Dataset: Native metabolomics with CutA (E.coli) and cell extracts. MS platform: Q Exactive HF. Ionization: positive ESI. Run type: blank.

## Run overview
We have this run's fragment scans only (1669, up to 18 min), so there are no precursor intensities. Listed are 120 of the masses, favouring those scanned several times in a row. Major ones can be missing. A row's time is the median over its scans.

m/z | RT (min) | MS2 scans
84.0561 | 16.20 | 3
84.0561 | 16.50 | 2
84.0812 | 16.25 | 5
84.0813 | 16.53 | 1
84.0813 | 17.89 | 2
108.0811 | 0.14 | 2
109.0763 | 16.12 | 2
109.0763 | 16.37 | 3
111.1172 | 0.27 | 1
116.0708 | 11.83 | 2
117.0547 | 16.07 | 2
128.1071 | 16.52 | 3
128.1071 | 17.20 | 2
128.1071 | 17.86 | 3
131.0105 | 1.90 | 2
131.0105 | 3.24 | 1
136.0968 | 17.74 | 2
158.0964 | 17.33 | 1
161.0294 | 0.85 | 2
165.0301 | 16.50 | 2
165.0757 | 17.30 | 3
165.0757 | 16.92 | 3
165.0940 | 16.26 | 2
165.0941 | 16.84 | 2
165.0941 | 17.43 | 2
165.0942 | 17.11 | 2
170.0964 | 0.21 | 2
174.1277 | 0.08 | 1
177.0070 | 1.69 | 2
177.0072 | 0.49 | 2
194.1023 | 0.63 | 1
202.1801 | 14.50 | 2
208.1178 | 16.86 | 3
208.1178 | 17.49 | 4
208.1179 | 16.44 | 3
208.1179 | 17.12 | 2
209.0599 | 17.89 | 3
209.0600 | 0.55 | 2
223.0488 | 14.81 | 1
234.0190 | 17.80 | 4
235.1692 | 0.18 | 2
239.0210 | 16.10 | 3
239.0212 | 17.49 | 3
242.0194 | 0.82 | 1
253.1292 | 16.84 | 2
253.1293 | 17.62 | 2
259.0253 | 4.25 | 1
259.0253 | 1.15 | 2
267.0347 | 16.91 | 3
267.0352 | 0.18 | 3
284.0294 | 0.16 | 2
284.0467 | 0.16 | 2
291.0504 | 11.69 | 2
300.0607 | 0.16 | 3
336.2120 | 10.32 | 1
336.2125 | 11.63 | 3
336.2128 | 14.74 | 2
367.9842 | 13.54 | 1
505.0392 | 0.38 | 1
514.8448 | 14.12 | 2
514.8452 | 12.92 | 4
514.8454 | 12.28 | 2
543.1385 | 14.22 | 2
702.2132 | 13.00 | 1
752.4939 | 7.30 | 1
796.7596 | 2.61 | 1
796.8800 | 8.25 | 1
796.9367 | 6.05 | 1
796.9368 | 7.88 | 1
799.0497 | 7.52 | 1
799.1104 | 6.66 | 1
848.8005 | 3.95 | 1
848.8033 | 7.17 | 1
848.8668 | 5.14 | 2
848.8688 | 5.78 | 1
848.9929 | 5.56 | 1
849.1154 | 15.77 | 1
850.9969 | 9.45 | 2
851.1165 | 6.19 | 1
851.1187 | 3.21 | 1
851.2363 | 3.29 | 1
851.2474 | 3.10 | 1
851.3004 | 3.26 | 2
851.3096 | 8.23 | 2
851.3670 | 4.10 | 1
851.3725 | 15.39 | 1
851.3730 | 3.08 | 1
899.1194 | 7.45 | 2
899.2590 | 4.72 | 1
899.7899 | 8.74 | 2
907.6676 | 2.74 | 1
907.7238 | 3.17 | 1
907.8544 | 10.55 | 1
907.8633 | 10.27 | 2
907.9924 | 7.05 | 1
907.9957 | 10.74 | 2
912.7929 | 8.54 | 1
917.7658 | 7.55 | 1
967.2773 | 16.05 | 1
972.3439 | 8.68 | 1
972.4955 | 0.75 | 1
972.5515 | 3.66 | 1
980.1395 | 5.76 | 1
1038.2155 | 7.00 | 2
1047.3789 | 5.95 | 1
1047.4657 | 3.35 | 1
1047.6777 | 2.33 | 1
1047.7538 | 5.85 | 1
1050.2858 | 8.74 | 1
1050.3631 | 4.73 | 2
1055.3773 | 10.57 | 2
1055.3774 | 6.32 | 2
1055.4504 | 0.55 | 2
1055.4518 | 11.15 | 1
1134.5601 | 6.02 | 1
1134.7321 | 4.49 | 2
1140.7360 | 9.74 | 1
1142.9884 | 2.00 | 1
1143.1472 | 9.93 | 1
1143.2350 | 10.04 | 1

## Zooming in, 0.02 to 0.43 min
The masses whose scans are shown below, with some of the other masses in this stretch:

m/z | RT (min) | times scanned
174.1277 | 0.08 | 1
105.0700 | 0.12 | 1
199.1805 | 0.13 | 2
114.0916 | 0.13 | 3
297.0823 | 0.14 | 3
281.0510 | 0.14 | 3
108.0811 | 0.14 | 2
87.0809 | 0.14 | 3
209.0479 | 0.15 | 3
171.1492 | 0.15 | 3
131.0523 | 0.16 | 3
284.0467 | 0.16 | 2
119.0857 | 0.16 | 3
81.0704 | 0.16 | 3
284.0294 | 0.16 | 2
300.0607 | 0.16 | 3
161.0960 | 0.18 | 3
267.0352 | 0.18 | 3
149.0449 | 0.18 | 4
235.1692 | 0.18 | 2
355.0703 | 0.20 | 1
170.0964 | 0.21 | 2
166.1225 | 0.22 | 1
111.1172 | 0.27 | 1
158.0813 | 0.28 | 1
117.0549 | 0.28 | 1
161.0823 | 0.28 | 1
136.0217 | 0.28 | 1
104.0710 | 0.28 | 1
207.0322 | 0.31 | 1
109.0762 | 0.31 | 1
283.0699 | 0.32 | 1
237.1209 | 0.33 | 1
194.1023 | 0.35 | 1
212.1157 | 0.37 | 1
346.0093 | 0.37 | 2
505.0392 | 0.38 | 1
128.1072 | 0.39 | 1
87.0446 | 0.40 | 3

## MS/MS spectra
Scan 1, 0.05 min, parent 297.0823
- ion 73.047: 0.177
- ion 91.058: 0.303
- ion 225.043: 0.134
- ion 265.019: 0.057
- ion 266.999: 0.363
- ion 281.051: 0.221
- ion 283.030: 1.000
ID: Likely iron adduct ion: FeC10H25O4S+.

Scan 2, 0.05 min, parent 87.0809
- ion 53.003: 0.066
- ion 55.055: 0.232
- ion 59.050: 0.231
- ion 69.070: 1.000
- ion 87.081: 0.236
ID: Likely formula C5H10O ([M+H]+, ion C5H11O+).
Peak assignments:
  87.081 C5H11O+ (precursor)
  69.070 C5H9+ (H2O lost)
  59.050 C3H7O+ (C2H4 lost)
  55.055 C4H7+ (CH4O lost)
Possible structures for C5H10O [M+H]+ (probability):
  28% Pentanal, CCCCC=O
  6% Cyclopentanol, OC1CCCC1
  5% 1-Penten-3-ol, C=CC(O)CC
  5% Tetrahydropyran, C1CCOCC1
  56% other

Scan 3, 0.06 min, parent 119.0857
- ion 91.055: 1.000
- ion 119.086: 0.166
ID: Best ion formula, uncertain: C9H11+.
Peak assignments:
  119.086 C9H11+ (precursor)
  91.055 C7H7+ (C2H4 lost)

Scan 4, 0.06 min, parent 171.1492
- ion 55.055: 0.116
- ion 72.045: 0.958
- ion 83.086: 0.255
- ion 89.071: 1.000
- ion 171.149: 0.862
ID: Likely formula C9H18N2O ([M+H]+, ion C9H19N2O+).
Peak assignments:
  171.149 C9H19N2O+ (precursor)
  89.071 C3H9N2O+ (C6H10 lost)
  83.086 C6H11+ (C3H8N2O lost)
  72.045 C3H6NO+ (C6H13N lost)
  55.055 C4H7+ (C5H12N2O lost)
Possible structures for C9H18N2O [M+H]+ (probability):
  28% 3-Cyclohexyl-1,1-dimethylurea, CN(C)C(=O)NC1CCCCC1
  72% other

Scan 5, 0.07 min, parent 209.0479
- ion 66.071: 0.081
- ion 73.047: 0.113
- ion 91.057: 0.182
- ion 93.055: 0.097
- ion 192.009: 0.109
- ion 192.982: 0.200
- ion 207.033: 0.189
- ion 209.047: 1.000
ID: Reads as siloxane background ion.

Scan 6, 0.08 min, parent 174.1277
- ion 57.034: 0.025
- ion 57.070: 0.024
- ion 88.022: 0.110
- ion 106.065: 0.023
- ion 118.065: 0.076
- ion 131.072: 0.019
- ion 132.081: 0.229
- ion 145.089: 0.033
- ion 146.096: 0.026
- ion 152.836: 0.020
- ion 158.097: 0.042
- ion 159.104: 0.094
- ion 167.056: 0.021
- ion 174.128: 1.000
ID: Likely 2,2,4-Trimethyl-1,2-dihydroquinoline, CC1=CC(C)(C)Nc2ccccc21 or a close isomer (C12H15N, [M+H]+). Likely class: Quinolines and derivatives.
Peak assignments:
  174.128 C12H16N+ (precursor)
  158.097 C11H12N+ (CH4 lost)
  146.096 C10H12N+ (C2H4 lost)
  145.089 C10H11N+•
  118.065 C8H8N+ (C4H8 lost)
  106.065 C7H8N+ (C5H8 lost)
  57.070 C4H9+ (C8H7N lost)
Possible structures for C12H15N [M+H]+ (probability):
  44% 2,2,4-Trimethyl-1,2-dihydroquinoline, CC1=CC(C)(C)Nc2ccccc21
  56% other

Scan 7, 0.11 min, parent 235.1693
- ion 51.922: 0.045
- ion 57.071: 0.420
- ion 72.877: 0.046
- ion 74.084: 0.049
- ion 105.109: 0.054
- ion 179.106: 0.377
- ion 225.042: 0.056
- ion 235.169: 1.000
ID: Tentatively 3,5-Ditert-butyl-4-hydroxybenzaldehyde, CC(C)(C)c1cc(C=O)cc(C(C)(C)C)c1O (C15H22O2, [M+H]+).

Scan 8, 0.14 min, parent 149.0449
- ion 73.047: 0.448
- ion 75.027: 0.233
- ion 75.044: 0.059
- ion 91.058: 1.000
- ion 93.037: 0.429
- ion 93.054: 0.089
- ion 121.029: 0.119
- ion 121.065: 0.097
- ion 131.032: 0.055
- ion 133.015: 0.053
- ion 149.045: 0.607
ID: Small ions: 93.054 C3H9O3+, 75.044 C3H7O2+. No formula scored well. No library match.

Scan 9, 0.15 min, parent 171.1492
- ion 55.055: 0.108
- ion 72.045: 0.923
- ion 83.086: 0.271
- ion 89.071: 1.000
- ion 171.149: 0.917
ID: Likely formula C9H18N2O ([M+H]+, ion C9H19N2O+).
Peak assignments:
  171.149 C9H19N2O+ (precursor)
  89.071 C3H9N2O+ (C6H10 lost)
  83.086 C6H11+ (C3H8N2O lost)
  72.045 C3H6NO+ (C6H13N lost)
  55.055 C4H7+ (C5H12N2O lost)
Possible structures for C9H18N2O [M+H]+ (probability):
  28% 3-Cyclohexyl-1,1-dimethylurea, CN(C)C(=O)NC1CCCCC1
  72% other

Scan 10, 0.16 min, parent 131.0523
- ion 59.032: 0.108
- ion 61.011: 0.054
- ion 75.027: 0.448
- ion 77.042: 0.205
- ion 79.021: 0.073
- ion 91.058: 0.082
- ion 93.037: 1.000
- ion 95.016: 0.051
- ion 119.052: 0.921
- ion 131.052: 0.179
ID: Best ion formula, uncertain: C6H11OS+.
Peak assignments:
  131.052 C6H11OS+ (precursor)
  93.037 C3H9OS+ (C3H2 lost)
  79.021 C2H7OS+ (C4H4 lost)
  77.042 C3H9S+ (C3H2O lost)
  75.027 C3H7S+ (C3H4O lost)
  61.011 C2H5S+ (C4H6O lost)

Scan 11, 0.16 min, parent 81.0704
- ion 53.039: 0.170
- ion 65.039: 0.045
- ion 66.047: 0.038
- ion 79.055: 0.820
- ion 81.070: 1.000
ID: Neutral losses: C2H4 to 53.039. Small ions: 79.055 C6H7+, 65.039 C5H5+, 53.039 C4H5+. No formula scored well. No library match.

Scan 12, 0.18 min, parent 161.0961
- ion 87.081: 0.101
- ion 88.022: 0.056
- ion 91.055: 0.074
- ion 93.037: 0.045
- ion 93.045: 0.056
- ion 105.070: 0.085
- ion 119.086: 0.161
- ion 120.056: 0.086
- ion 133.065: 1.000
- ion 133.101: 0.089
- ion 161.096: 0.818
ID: Ion formula C11H13O+; adduct and structure open.
Peak assignments:
  161.096 C11H13O+ (precursor)
  133.101 C10H13+ (CO lost)
  133.065 C9H9O+ (C2H4 lost)
  119.086 C9H11+ (C2H2O lost)
  105.070 C8H9+ (C3H4O lost)
  91.055 C7H7+ (C4H6O lost)

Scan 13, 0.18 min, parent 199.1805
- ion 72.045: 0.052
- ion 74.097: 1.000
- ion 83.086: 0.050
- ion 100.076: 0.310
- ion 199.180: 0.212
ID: Likely formula C11H22N2O ([M+H]+, ion C11H23N2O+). Likely class: Organic carbonic acids and derivatives.
Peak assignments:
  199.180 C11H23N2O+ (precursor)
  100.076 C5H10NO+ (C6H13N lost)
  83.086 C6H11+ (C5H12N2O lost)
  74.097 C4H12N+ (C7H11NO lost)
  72.045 C3H6NO+ (C8H17N lost)
Possible structures for C11H22N2O [M+H]+ (probability):
  20% 3-cyclohexyl-1,1-diethylurea, CCN(CC)C(=O)NC1CCCCC1
  80% other

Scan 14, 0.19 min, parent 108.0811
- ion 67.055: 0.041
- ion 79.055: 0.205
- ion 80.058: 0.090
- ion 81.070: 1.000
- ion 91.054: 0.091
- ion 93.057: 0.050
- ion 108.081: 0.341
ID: Ion formula C7H10N+; adduct and structure open.
Peak assignments:
  108.081 C7H10N+ (precursor)
  91.054 C7H7+ (NH3 lost)
  81.070 C6H9+ (HCN lost)
  79.055 C6H7+ (CH3N lost)
  67.055 C5H7+ (C2H3N lost)

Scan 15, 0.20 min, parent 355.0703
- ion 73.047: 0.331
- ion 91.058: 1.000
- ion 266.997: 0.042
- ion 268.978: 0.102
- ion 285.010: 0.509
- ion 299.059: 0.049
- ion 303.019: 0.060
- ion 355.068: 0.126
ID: Reads as siloxane background ion.

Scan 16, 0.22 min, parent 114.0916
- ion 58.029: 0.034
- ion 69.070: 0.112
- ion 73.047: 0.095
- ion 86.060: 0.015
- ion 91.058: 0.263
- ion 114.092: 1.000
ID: Likely formula C6H11NO ([M+H]+, ion C6H12NO+).

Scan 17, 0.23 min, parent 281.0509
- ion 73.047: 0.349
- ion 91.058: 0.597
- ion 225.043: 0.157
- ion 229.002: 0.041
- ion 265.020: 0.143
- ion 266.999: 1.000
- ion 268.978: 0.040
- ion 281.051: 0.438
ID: Reads as siloxane background ion.

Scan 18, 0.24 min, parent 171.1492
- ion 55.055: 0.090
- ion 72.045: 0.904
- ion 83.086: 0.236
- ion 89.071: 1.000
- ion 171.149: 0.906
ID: Likely formula C9H18N2O ([M+H]+, ion C9H19N2O+).
Peak assignments:
  171.149 C9H19N2O+ (precursor)
  89.071 C3H9N2O+ (C6H10 lost)
  83.086 C6H11+ (C3H8N2O lost)
  72.045 C3H6NO+ (C6H13N lost)
  55.055 C4H7+ (C5H12N2O lost)
Possible structures for C9H18N2O [M+H]+ (probability):
  28% 3-Cyclohexyl-1,1-dimethylurea, CN(C)C(=O)NC1CCCCC1
  72% other

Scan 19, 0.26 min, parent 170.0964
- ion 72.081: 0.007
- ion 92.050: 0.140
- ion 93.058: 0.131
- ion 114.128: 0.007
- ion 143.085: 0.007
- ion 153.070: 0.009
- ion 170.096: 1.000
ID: Ion formula C12H12N+; adduct and structure open. Likely class: Benzene and substituted derivatives.
Peak assignments:
  170.096 C12H12N+ (precursor)
  153.070 C12H9+ (NH3 lost)
  143.085 C11H11+ (HCN lost)
  93.058 C6H7N+•
  92.050 C6H6N+ (C6H6 lost)

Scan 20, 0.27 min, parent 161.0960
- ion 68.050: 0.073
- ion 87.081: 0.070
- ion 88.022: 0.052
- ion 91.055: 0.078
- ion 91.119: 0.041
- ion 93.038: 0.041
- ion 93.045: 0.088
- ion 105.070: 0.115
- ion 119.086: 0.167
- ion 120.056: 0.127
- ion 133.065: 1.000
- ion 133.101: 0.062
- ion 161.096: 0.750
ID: Ion formula C11H13O+; adduct and structure open.
Peak assignments:
  161.096 C11H13O+ (precursor)
  133.101 C10H13+ (CO lost)
  133.065 C9H9O+ (C2H4 lost)
  119.086 C9H11+ (C2H2O lost)
  105.070 C8H9+ (C3H4O lost)
  91.055 C7H7+ (C4H6O lost)
Possible structures for C11H14O2 [M+H-H2O]+ (probability):
  12% 3-(4-ethylphenyl)propanoic Acid, CCc1ccc(CCC(=O)O)cc1
  6% Ethyl 3-phenylpropionate, CCOC(=O)CCc1ccccc1
  82% other

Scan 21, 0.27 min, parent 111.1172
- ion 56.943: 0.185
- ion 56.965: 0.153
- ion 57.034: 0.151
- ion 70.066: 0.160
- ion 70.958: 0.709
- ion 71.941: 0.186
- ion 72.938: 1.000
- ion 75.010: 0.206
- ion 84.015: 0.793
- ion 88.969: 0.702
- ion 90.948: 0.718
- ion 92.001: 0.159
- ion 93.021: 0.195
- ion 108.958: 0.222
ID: No formula scored well. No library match.

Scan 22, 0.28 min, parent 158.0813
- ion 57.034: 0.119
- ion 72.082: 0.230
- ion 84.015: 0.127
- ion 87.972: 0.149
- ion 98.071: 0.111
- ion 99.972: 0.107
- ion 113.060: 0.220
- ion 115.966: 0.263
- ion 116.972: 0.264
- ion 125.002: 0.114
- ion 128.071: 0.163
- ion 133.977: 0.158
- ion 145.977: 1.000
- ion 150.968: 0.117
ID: Best ion formula, uncertain: C7H12NO3+.

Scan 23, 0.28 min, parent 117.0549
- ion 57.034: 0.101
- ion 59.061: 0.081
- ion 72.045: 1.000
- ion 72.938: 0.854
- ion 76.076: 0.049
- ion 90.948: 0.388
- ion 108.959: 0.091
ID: Neutral losses: C2H4O2 to 57.034. Small ions: 72.045 C3H6NO+, 59.061 C2H7N2+, 57.034 C3H5O+. No formula scored well. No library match.

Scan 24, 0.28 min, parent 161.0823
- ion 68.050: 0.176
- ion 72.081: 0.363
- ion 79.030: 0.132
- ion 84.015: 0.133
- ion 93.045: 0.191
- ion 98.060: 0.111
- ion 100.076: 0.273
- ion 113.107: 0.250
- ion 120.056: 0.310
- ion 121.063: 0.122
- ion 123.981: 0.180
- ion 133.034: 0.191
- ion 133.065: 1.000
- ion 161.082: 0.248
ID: Best ion formula, uncertain: C8H9N4+.

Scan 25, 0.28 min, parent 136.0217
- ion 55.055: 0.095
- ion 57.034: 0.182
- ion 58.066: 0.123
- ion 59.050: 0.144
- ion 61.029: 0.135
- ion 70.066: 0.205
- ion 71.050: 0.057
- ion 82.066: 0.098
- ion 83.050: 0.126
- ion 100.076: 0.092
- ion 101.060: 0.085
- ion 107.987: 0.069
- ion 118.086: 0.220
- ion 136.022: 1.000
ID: Best ion formula, uncertain: C7H6NS+. This spectrum alone may not be enough to confirm it.

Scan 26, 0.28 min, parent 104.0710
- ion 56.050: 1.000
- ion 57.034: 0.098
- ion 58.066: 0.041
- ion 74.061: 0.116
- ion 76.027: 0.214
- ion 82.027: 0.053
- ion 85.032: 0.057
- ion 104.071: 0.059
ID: Best ion formula, uncertain: C4H10NO2+.
Peak assignments:
  104.071 C4H10NO2+ (precursor)
  74.061 C3H8NO+ (CH2O lost)
  58.066 C3H8N+ (CH2O2 lost)
  57.034 C3H5O+ (CH5NO lost)
  56.050 C3H6N+ (CH4O2 lost)

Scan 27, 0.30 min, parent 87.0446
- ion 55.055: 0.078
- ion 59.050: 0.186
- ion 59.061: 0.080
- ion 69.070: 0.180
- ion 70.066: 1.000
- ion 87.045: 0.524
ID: Neutral losses: CO to 59.050. Small ions: 59.050 C3H7O+. No formula scored well. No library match.

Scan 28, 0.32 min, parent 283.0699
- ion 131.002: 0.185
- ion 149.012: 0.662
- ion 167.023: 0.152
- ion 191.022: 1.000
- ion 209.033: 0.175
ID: Reads as metal adduct ion.

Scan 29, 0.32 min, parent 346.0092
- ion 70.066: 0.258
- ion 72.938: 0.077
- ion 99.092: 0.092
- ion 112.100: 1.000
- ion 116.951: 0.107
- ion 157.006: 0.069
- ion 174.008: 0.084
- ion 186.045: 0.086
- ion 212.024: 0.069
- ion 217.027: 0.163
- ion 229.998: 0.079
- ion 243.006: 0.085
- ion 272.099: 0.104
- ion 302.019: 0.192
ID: Neutral losses: CO2 to 302.019. Small ions: 99.092 C5H11N2+, 70.066 C4H8N+. Possible markers: 70.066 (proline immonium). No formula scored well. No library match.

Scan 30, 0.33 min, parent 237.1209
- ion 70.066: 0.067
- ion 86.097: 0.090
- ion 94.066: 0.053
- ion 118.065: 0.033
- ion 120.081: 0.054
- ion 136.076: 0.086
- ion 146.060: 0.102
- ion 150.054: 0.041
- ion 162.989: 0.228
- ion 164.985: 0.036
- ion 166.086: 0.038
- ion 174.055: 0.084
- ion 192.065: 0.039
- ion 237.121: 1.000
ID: Ion formula C10H18N2NaO3+; adduct and structure open. This ion alone may not settle the call.
Peak assignments:
  237.121 C10H18N2NaO3+ (precursor)
  166.086 C9H12NO2+
  150.054 C8H8NO2+
  146.060 C9H8NO+
  120.081 C8H10N+
  118.065 C8H8N+
  94.066 C6H8N+ (C4H10NNaO3 lost)
  86.097 C5H12N+ (C5H6NNaO3 lost)
  70.066 C4H8N+ (C6H10NNaO3 lost)

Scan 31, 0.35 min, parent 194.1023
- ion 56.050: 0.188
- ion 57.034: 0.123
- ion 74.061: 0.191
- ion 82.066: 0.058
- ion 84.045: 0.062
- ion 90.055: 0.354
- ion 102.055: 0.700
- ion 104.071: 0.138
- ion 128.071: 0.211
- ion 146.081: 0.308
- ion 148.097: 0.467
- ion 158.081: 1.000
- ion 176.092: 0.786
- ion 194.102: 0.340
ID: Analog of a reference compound (O=C(O)C(CO)NCC(O)C(O)CO); mass difference -15.9949, -O. Ion C7H16NO5+, neutral C7H15NO5. Treat the relationship as a lead only.
Peak assignments:
  194.102 C7H16NO5+ (precursor)
  176.092 C7H14NO4+ (H2O lost)
  158.081 C7H12NO3+ (2 H2O lost)
  148.097 C6H14NO3+ (CH2O2 lost)
  146.081 C6H12NO3+ (CH4O2 lost)
  128.071 C6H10NO2+
  104.071 C4H10NO2+ (C3H6O3 lost)
  102.055 C4H8NO2+ (C3H8O3 lost)
  90.055 C3H8NO2+ (C4H8O3 lost)
  74.061 C3H8NO+ (C4H8O4 lost)
  56.050 C3H6N+ (C4H10O5 lost)

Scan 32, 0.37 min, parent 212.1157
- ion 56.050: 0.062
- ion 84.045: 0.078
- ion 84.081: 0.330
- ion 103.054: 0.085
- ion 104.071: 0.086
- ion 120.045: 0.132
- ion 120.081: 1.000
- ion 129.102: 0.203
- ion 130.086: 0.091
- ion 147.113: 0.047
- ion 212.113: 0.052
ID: Small ions: 120.081 C8H10N+, 104.071 C4H10NO2+, 103.054 C8H7+, 84.081 C5H10N+, 56.050 C3H6N+. Possible markers: 120.081 (phenylalanine immonium), 84.081 (lysine or pipecolate immonium). No formula scored well. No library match.

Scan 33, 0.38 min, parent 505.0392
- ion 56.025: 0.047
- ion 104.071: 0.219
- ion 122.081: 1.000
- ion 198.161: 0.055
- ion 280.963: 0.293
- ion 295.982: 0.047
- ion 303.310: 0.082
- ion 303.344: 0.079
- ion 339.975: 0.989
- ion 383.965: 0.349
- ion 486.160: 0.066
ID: Small ions: 122.081 C4H12NO3+, 104.071 C4H10NO2+. No formula scored well. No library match.

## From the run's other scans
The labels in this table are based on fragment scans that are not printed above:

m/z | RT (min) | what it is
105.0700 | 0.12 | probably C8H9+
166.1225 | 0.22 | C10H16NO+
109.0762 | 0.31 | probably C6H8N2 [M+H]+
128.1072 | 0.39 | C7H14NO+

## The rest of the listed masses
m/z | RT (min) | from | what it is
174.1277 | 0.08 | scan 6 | likely 2,2,4-Trimethyl-1,2-dihydroquinoline or an isomer, C12H15N [M+H]+, usually a lab contaminant
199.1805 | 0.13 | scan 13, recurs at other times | probably C11H22N2O [M+H]+ (perhaps background, or a peak's tail)
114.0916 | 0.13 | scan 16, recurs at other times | probably C6H11NO [M+H]+ (perhaps background, or a peak's tail)
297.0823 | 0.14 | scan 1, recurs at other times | probably an iron adduct ion (perhaps background, or a peak's tail)
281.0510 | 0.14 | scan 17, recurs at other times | probably a siloxane background ion (perhaps background, or a peak's tail)
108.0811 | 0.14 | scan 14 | C7H10N+
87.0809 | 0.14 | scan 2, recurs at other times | probably C5H10O [M+H]+ (perhaps background, or a peak's tail)
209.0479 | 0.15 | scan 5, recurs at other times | probably a siloxane background ion (perhaps background, or a peak's tail)
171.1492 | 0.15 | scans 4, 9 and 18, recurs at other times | probably C9H18N2O [M+H]+ (perhaps background, or a peak's tail)
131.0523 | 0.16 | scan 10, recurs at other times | tentatively C6H11OS+ (perhaps background, or a peak's tail)
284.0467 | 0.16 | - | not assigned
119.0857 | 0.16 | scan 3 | tentatively C9H11+
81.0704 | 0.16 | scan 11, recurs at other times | not assigned (perhaps background, or a peak's tail)
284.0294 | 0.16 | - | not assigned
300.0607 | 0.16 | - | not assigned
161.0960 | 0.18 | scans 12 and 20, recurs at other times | C11H13O+ (perhaps background, or a peak's tail)
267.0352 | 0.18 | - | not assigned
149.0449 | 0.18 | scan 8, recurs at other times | not assigned (perhaps background, or a peak's tail)
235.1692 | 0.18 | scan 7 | tentatively 3,5-Ditert-butyl-4-hydroxybenzaldehyde, C15H22O2 [M+H]+, usually a lab contaminant
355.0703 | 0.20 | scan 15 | probably a siloxane background ion
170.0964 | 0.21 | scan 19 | C12H12N+
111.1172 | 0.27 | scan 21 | not assigned
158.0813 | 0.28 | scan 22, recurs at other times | tentatively C7H12NO3+ (perhaps background, or a peak's tail)
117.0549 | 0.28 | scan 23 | not assigned
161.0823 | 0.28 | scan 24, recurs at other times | tentatively C8H9N4+ (perhaps background, or a peak's tail)
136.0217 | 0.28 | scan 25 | tentatively C7H6NS+
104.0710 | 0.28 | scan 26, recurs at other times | tentatively C4H10NO2+ (perhaps background, or a peak's tail)
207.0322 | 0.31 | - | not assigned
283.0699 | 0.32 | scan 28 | probably a metal adduct ion
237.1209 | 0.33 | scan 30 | probably C10H18N2NaO3+
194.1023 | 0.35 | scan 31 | C7H16NO5+
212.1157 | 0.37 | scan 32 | not assigned
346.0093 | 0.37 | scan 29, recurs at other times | not assigned (perhaps background, or a peak's tail)
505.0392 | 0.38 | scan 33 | not assigned
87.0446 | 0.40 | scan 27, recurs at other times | not assigned (perhaps background, or a peak's tail)